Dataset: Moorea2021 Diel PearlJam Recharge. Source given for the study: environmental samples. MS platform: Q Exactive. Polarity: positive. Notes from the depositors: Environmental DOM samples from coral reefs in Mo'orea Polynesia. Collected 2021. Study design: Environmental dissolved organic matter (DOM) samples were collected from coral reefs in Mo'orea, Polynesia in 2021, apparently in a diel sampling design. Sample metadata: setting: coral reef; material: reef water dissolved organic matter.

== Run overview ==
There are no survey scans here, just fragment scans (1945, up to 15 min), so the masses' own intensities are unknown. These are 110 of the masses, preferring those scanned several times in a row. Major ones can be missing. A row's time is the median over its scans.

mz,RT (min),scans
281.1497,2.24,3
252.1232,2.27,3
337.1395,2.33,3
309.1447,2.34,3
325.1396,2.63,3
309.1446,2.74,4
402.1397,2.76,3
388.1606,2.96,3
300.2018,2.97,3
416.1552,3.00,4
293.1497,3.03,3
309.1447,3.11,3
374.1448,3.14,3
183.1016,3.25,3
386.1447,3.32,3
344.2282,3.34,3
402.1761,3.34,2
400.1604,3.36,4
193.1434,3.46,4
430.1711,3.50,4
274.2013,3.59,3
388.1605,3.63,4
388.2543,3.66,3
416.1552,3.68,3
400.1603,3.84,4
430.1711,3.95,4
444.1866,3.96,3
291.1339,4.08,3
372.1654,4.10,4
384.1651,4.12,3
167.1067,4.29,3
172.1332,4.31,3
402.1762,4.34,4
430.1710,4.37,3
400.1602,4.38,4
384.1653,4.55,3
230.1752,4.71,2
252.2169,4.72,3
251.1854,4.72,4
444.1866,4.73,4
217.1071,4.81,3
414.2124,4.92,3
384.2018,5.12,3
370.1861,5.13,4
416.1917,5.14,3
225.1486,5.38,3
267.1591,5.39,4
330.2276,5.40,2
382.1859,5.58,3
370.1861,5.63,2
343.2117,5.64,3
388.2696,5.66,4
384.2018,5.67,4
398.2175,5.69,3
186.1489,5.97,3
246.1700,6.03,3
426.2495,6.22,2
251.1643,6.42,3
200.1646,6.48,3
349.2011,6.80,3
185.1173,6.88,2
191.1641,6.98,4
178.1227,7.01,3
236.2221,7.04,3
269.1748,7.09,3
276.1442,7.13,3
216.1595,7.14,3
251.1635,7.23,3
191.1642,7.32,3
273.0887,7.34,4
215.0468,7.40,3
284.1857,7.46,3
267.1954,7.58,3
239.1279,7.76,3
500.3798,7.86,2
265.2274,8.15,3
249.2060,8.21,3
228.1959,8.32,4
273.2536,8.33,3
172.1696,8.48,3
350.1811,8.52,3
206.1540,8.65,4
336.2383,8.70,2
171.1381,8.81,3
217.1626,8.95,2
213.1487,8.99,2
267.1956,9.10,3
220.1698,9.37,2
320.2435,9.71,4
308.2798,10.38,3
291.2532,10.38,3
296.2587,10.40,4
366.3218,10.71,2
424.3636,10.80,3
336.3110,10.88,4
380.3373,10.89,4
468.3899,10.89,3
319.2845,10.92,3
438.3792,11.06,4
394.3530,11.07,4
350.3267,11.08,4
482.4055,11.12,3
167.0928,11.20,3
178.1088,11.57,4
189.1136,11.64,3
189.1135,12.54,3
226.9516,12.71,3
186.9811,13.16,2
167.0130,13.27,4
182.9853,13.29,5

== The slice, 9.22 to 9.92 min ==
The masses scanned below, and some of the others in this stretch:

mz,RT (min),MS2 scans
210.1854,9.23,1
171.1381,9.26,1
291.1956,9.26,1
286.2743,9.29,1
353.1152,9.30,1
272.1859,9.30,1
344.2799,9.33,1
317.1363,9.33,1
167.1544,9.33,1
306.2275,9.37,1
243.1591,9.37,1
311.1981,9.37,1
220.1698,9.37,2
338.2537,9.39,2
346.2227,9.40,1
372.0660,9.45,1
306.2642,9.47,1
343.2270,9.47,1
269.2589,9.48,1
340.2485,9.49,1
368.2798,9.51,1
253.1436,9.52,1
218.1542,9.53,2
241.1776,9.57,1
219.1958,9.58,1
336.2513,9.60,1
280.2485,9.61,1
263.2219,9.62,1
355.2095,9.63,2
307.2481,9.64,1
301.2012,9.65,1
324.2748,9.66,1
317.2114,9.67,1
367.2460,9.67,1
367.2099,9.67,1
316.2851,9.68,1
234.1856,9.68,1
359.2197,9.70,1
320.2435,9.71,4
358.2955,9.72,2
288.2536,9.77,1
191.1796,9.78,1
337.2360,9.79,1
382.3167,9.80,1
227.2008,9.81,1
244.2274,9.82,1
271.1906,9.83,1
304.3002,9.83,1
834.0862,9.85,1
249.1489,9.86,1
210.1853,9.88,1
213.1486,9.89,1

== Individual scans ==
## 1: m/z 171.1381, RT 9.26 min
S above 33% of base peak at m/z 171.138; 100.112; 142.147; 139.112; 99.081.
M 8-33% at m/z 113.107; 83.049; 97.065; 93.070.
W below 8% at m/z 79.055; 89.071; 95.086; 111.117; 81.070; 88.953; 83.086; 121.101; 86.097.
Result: C10H19O2+; most likely C10H18O2 as [M+H]+. No structure assigned.

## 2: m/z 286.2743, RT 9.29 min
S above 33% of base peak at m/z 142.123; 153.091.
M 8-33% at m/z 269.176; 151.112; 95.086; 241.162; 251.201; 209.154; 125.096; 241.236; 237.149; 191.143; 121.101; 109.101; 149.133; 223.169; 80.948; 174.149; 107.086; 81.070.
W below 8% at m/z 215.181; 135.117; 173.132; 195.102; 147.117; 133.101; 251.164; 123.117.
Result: Ion formula C17H36NO2+; adduct and structure open.

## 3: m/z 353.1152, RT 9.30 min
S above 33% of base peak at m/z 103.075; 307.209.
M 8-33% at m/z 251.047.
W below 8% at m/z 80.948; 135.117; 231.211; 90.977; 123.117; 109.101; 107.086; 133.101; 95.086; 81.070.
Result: Ion formula probably C17H22O6P+. Confidence 0.72. Class: Organic phosphoric acids and derivatives. This scan alone may not settle the call.
Annotated peaks: 103.075 = C5H11O2+; 123.117 = C9H15+; 135.117 = C10H15+; 251.047 = C12H12O4P+
Structure candidates for C17H21O6P [M+H]+, most likely first: COCCOCCOP(=O)(Oc1ccccc1)Oc1ccccc1 (in silico) 0.12; none of these 0.88

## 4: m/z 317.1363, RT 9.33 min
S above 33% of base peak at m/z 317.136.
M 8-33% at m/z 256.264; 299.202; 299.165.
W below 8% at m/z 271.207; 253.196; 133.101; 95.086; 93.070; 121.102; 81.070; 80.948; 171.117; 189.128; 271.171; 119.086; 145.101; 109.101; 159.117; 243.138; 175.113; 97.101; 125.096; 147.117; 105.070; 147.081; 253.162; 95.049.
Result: C16H22NaO5+; most likely C16H22O5 as [M+Na]+. No structure assigned. Confidence 0.86.
Annotated peaks: 81.070 = C6H9+; 93.070 = C7H9+; 95.049 = C6H7O+; 95.086 = C7H11+; 97.101 = C7H13+; 105.070 = C8H9+; 109.101 = C8H13+; 119.086 = C9H11+; 121.102 = C9H13+; 125.096 = C8H13O+; 133.101 = C10H13+; 145.101 = C11H13+; 147.081 = C10H11O+; 147.117 = C11H15+; 159.117 = C12H15+; 171.117 = C13H15+; 175.113 = C12H15O+; 189.128 = C13H17O+; 243.138 = C16H19O2+; 317.136 = precursor

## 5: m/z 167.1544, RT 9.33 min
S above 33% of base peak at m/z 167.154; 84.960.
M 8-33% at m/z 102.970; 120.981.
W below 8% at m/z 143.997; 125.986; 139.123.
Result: Ion formula probably C10H19N2+. This spectrum alone may not be enough to confirm it.

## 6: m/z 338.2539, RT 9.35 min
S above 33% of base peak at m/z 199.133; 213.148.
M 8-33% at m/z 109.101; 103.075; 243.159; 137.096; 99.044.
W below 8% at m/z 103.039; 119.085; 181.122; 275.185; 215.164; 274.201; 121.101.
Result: C16H36NO6+; most likely C16H32O6 as [M+NH4]+. No structure assigned. Much of the strong signal is not assigned to this ion.

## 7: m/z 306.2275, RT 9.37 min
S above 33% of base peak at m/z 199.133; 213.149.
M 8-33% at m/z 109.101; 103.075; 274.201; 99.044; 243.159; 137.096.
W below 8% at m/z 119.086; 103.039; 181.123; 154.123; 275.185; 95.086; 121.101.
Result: Ion formula C15H32NO5+; adduct and structure open. This ion alone may not settle the call. Confidence 0.93.
Annotated peaks: 99.044 = C5H7O2+; 103.039 = C4H7O3+; 103.075 = C5H11O2+; 109.101 = C8H13+; 119.086 = C9H11+; 137.096 = C9H13O+; 154.123 = C9H16NO+; 213.149 = C12H21O3+; 243.159 = C13H23O4+; 274.201 = C14H28NO4+ loss of CH4O; 275.185 = C14H27O5+ loss of CH5N

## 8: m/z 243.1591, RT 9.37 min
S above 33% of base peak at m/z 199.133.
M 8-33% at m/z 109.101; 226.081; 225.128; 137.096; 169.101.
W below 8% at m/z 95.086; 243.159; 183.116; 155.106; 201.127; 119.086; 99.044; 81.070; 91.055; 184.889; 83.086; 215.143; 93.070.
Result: Ion formula probably C13H23O4+. Confidence 0.85.
Annotated peaks: 81.070 = C6H9+; 91.055 = C7H7+; 95.086 = C7H11+; 99.044 = C5H7O2+; 109.101 = C8H13+; 119.086 = C9H11+; 137.096 = C9H13O+; 155.106 = C9H15O2+ loss of C4H8O2; 199.133 = C11H19O3+ loss of C2H4O; 243.159 = precursor

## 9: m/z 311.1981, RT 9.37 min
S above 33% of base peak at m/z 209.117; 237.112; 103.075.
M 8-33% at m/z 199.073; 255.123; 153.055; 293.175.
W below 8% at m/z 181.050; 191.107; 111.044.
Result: Fragments with one fitting formula: 153.055 C8H9O3+, 103.075 C5H11O2+.

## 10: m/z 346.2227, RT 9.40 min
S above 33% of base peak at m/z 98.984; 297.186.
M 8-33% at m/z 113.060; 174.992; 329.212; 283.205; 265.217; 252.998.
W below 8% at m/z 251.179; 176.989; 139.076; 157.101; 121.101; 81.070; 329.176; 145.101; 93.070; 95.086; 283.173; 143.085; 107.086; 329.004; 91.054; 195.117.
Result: Ion formula C17H32NO6+; adduct and structure open. This scan alone may not settle the call. Much of the strong signal is not assigned to this ion.

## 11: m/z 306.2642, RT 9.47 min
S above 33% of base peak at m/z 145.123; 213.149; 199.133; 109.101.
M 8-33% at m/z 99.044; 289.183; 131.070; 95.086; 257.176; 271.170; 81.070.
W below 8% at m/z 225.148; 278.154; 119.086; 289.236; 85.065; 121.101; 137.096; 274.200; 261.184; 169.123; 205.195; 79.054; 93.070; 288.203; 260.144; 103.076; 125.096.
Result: Ion formula probably C16H36NO4+. This scan alone may not settle the call. Confidence 0.73.
Annotated peaks: 79.054 = C6H7+; 81.070 = C6H9+; 85.065 = C5H9O+; 93.070 = C7H9+; 95.086 = C7H11+; 99.044 = C5H7O2+; 109.101 = C8H13+; 119.086 = C9H11+; 121.101 = C9H13+; 131.070 = C6H11O3+; 137.096 = C9H13O+; 145.123 = C8H17O2+; 205.195 = C15H25+

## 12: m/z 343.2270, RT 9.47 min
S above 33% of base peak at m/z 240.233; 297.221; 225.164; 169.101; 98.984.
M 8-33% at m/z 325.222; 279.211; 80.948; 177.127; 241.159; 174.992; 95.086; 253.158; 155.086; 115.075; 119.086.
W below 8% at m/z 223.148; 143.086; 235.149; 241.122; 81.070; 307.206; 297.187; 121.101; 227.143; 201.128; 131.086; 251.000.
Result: Ion formula C22H31O3+; adduct and structure open. Confidence 0.99.
Annotated peaks: 81.070 = C6H9+; 95.086 = C7H11+; 115.075 = C6H11O2+; 119.086 = C9H11+; 121.101 = C9H13+; 131.086 = C10H11+; 143.086 = C11H11+; 155.086 = C12H11+; 169.101 = C13H13+; 177.127 = C12H17O+; 201.128 = C14H17O+; 223.148 = C17H19+; 225.164 = C17H21+; 227.143 = C16H19O+; 241.122 = C16H17O2+; 241.159 = C17H21O+; 253.158 = C18H21O+ loss of C4H10O2; 279.211 = C21H27+ loss of CH2O2 + H2O; 297.221 = C21H29O+ loss of CH2O2; 307.206 = C22H27O+ loss of 2 H2O

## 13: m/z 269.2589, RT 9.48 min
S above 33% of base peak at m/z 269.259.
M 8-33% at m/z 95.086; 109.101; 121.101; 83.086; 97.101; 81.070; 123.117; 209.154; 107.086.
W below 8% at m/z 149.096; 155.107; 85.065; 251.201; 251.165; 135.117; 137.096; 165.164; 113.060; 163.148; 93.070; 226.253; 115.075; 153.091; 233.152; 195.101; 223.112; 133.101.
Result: Ion formula probably C16H33N2O+. This ion alone may not settle the call. Confidence 0.75.
Annotated peaks: 81.070 = C6H9+; 83.086 = C6H11+; 85.065 = C5H9O+; 93.070 = C7H9+; 95.086 = C7H11+; 97.101 = C7H13+; 107.086 = C8H11+; 109.101 = C8H13+; 121.101 = C9H13+; 123.117 = C9H15+; 133.101 = C10H13+; 135.117 = C10H15+; 137.096 = C9H13O+; 165.164 = C12H21+; 226.253 = C15H32N+ loss of HNCO; 269.259 = precursor

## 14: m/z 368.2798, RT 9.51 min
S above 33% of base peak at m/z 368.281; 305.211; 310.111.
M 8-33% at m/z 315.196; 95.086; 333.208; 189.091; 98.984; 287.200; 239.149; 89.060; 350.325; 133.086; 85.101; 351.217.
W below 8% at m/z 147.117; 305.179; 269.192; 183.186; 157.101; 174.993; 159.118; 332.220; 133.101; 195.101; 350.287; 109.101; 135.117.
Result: C21H38NO4+; most likely C21H34O4 as [M+NH4]+. No structure assigned.

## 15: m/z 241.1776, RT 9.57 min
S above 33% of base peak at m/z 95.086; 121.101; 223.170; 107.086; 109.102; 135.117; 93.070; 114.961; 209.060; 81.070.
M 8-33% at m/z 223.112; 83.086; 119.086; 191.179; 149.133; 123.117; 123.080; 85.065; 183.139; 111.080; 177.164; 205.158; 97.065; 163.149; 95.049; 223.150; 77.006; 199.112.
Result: Ion formula probably C12H26NaO3+.

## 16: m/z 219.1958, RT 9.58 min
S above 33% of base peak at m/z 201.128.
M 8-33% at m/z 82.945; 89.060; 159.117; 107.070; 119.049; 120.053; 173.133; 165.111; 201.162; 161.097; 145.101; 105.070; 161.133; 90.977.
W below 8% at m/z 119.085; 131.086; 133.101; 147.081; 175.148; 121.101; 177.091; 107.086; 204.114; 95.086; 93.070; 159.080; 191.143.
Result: Ion formula C12H27O3+; adduct and structure open. This scan alone may not settle the call.

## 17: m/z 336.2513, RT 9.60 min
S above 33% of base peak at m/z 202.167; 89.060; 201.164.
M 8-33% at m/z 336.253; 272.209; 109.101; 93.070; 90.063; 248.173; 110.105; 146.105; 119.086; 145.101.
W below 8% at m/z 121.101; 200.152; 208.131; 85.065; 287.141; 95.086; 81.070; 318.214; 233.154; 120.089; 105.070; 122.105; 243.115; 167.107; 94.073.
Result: Ion formula C18H35NNaO3+; adduct and structure open. This scan alone may not settle the call.

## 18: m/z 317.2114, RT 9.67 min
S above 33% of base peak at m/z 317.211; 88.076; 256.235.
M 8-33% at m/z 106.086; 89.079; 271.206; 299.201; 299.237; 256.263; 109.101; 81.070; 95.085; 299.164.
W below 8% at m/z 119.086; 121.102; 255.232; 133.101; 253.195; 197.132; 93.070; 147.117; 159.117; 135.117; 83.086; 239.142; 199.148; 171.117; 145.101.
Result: Ion formula C20H29O3+; adduct and structure open.

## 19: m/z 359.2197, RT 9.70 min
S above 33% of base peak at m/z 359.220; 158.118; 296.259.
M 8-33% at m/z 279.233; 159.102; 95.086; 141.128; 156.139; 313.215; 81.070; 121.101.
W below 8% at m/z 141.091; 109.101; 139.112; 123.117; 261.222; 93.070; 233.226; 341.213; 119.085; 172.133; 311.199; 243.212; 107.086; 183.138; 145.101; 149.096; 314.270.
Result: C20H32NaO4+; most likely C20H32O4 as [M+Na]+. No structure assigned. This ion alone may not settle the call. Confidence 0.70.
Annotated peaks: 81.070 = C6H9+; 93.070 = C7H9+; 95.086 = C7H11+; 107.086 = C8H11+; 109.101 = C8H13+; 119.085 = C9H11+; 121.101 = C9H13+; 123.117 = C9H15+; 139.112 = C9H15O+; 141.091 = C8H13O2+; 141.128 = C9H17O+; 145.101 = C11H13+; 149.096 = C10H13O+; 159.102 = C8H15O3+; 183.138 = C11H19O2+; 233.226 = C17H29+; 243.212 = C18H27+; 261.222 = C18H29O+ loss of C2H3NaO3; 279.233 = C18H31O2+ loss of C2HNaO2; 311.199 = C19H28NaO2+ loss of CH4O2; 313.215 = C19H30NaO2+ loss of CH2O2; 359.220 = precursor

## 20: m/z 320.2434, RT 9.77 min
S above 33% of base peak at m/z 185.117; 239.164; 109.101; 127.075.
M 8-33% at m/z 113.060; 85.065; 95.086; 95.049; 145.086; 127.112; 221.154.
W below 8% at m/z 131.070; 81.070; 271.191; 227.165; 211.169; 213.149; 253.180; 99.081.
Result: C16H34NO5+; most likely C16H30O5 as [M+NH4]+. No structure assigned. Confidence 0.91.
Annotated peaks: 81.070 = C6H9+; 85.065 = C5H9O+; 95.049 = C6H7O+; 95.086 = C7H11+; 109.101 = C8H13+; 113.060 = C6H9O2+; 127.075 = C7H11O2+; 127.112 = C8H15O+; 131.070 = C6H11O3+; 145.086 = C7H13O3+; 211.169 = C13H23O2+; 221.154 = C14H21O2+; 227.165 = C13H23O3+; 239.164 = C14H23O3+; 253.180 = C15H25O3+; 271.191 = C15H27O4+

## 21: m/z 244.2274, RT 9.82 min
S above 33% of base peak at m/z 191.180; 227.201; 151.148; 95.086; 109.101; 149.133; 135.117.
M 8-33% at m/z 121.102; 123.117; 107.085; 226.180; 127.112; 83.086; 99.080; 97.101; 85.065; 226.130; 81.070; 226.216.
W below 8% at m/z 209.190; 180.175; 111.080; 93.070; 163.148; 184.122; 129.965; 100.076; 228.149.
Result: Ion formula C14H30NO2+; adduct and structure open. Confidence 1.00.
Annotated peaks: 81.070 = C6H9+; 83.086 = C6H11+; 85.065 = C5H9O+; 93.070 = C7H9+; 95.086 = C7H11+; 97.101 = C7H13+; 99.080 = C6H11O+; 107.085 = C8H11+; 109.101 = C8H13+; 111.080 = C7H11O+; 121.102 = C9H13+; 123.117 = C9H15+; 127.112 = C8H15O+; 149.133 = C11H17+; 151.148 = C11H19+; 163.148 = C12H19+; 180.175 = C12H22N+; 191.180 = C14H23+ loss of 2 H2O + NH3; 209.190 = C14H25O+ loss of H2O + NH3; 226.216 = C14H28NO+ loss of H2O; 227.201 = C14H27O2+ loss of NH3

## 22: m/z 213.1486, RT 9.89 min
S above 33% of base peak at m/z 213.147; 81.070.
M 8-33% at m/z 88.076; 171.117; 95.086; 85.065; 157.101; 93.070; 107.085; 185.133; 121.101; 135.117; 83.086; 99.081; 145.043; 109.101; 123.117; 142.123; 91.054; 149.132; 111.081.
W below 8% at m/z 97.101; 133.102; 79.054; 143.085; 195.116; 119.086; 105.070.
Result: Precursor loses CH2O2 + H2O to 149.132. Fragments with one fitting formula: 142.123 C8H16NO+, 135.117 C10H15+, 123.117 C9H15+, 121.101 C9H13+, 111.081 C7H11O+, 109.101 C8H13+, 107.085 C8H11+, 99.081 C6H11O+, 97.101 C7H13+, 95.086 C7H11+, 93.070 C7H9+, 85.065 C5H9O+, 83.086 C6H11+, 81.070 C6H9+, 79.054 C6H7+.

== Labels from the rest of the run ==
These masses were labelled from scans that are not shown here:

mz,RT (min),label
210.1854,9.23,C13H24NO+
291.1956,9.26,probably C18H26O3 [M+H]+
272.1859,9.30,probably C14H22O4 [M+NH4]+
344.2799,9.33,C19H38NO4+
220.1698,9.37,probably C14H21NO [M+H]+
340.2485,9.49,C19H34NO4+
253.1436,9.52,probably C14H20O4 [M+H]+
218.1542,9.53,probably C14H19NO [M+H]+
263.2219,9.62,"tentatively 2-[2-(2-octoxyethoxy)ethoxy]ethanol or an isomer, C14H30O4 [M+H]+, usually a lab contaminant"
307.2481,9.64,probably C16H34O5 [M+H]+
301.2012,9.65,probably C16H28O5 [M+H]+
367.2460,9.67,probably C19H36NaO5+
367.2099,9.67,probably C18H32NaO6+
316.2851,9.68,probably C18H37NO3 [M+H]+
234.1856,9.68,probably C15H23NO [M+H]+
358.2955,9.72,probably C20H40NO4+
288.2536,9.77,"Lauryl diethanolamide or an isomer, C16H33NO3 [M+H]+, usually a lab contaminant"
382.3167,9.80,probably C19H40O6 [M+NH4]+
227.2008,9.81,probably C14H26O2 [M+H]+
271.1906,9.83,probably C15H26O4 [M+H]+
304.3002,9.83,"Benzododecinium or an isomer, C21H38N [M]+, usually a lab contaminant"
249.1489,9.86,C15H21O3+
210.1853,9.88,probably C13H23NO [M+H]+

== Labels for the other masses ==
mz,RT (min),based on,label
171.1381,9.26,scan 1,probably C10H18O2 [M+H]+
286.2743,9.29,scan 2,probably C17H36NO2+
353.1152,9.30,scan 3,tentatively C17H22O6P+
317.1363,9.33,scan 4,probably C16H22O5 [M+Na]+
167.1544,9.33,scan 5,tentatively C10H19N2+
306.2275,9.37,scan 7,probably C15H32NO5+
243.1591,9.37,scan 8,tentatively C13H23O4+
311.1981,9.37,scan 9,no label
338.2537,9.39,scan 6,probably C16H32O6 [M+NH4]+ (the spectrum may be mixed)
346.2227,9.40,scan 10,probably C17H32NO6+ (the spectrum may be mixed)
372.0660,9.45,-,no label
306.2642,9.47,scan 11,tentatively C16H36NO4+
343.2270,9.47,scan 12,C22H31O3+
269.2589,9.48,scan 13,tentatively C16H33N2O+
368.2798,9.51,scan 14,probably C21H34O4 [M+NH4]+
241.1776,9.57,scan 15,tentatively C12H26NaO3+
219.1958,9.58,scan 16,probably C12H27O3+
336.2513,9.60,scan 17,probably C18H35NNaO3+
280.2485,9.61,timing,"probably [M+NH4]+ of the molecule that gives 263.2219 (tentatively 2-[2-(2-octoxyethoxy)ethoxy]ethanol or an isomer), usually a lab contaminant"
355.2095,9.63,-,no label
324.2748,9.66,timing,probably [M+NH4]+ of the molecule that gives 307.2481 (C16H34O5)
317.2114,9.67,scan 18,probably C20H29O3+
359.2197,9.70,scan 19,probably C20H32O4 [M+Na]+
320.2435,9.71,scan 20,probably C16H30O5 [M+NH4]+
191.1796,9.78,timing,probably [M+H-2H2O]+ of the molecule that gives 227.2008 (C14H26O2)
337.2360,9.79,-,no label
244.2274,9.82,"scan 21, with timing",probably [M+NH4]+ of the molecule that gives 227.2008 (C14H26O2)
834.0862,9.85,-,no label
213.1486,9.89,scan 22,no label

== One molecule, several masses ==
- At 9.62 min, 2 masses probably come from one molecule, tentatively 2-[2-(2-octoxyethoxy)ethoxy]ethanol or an isomer (C14H30O4), usually a lab contaminant: 263.2219 [M+H]+ and 280.2485 [M+NH4]+.
- At 9.64 min, 2 masses probably come from one molecule, C16H34O5: 307.2481 [M+H]+ and 324.2748 [M+NH4]+.
- At 9.81 min, 3 masses probably come from one molecule, C14H26O2: 227.2008 [M+H]+, 244.2274 [M+NH4]+ and 191.1796 [M+H-2H2O]+.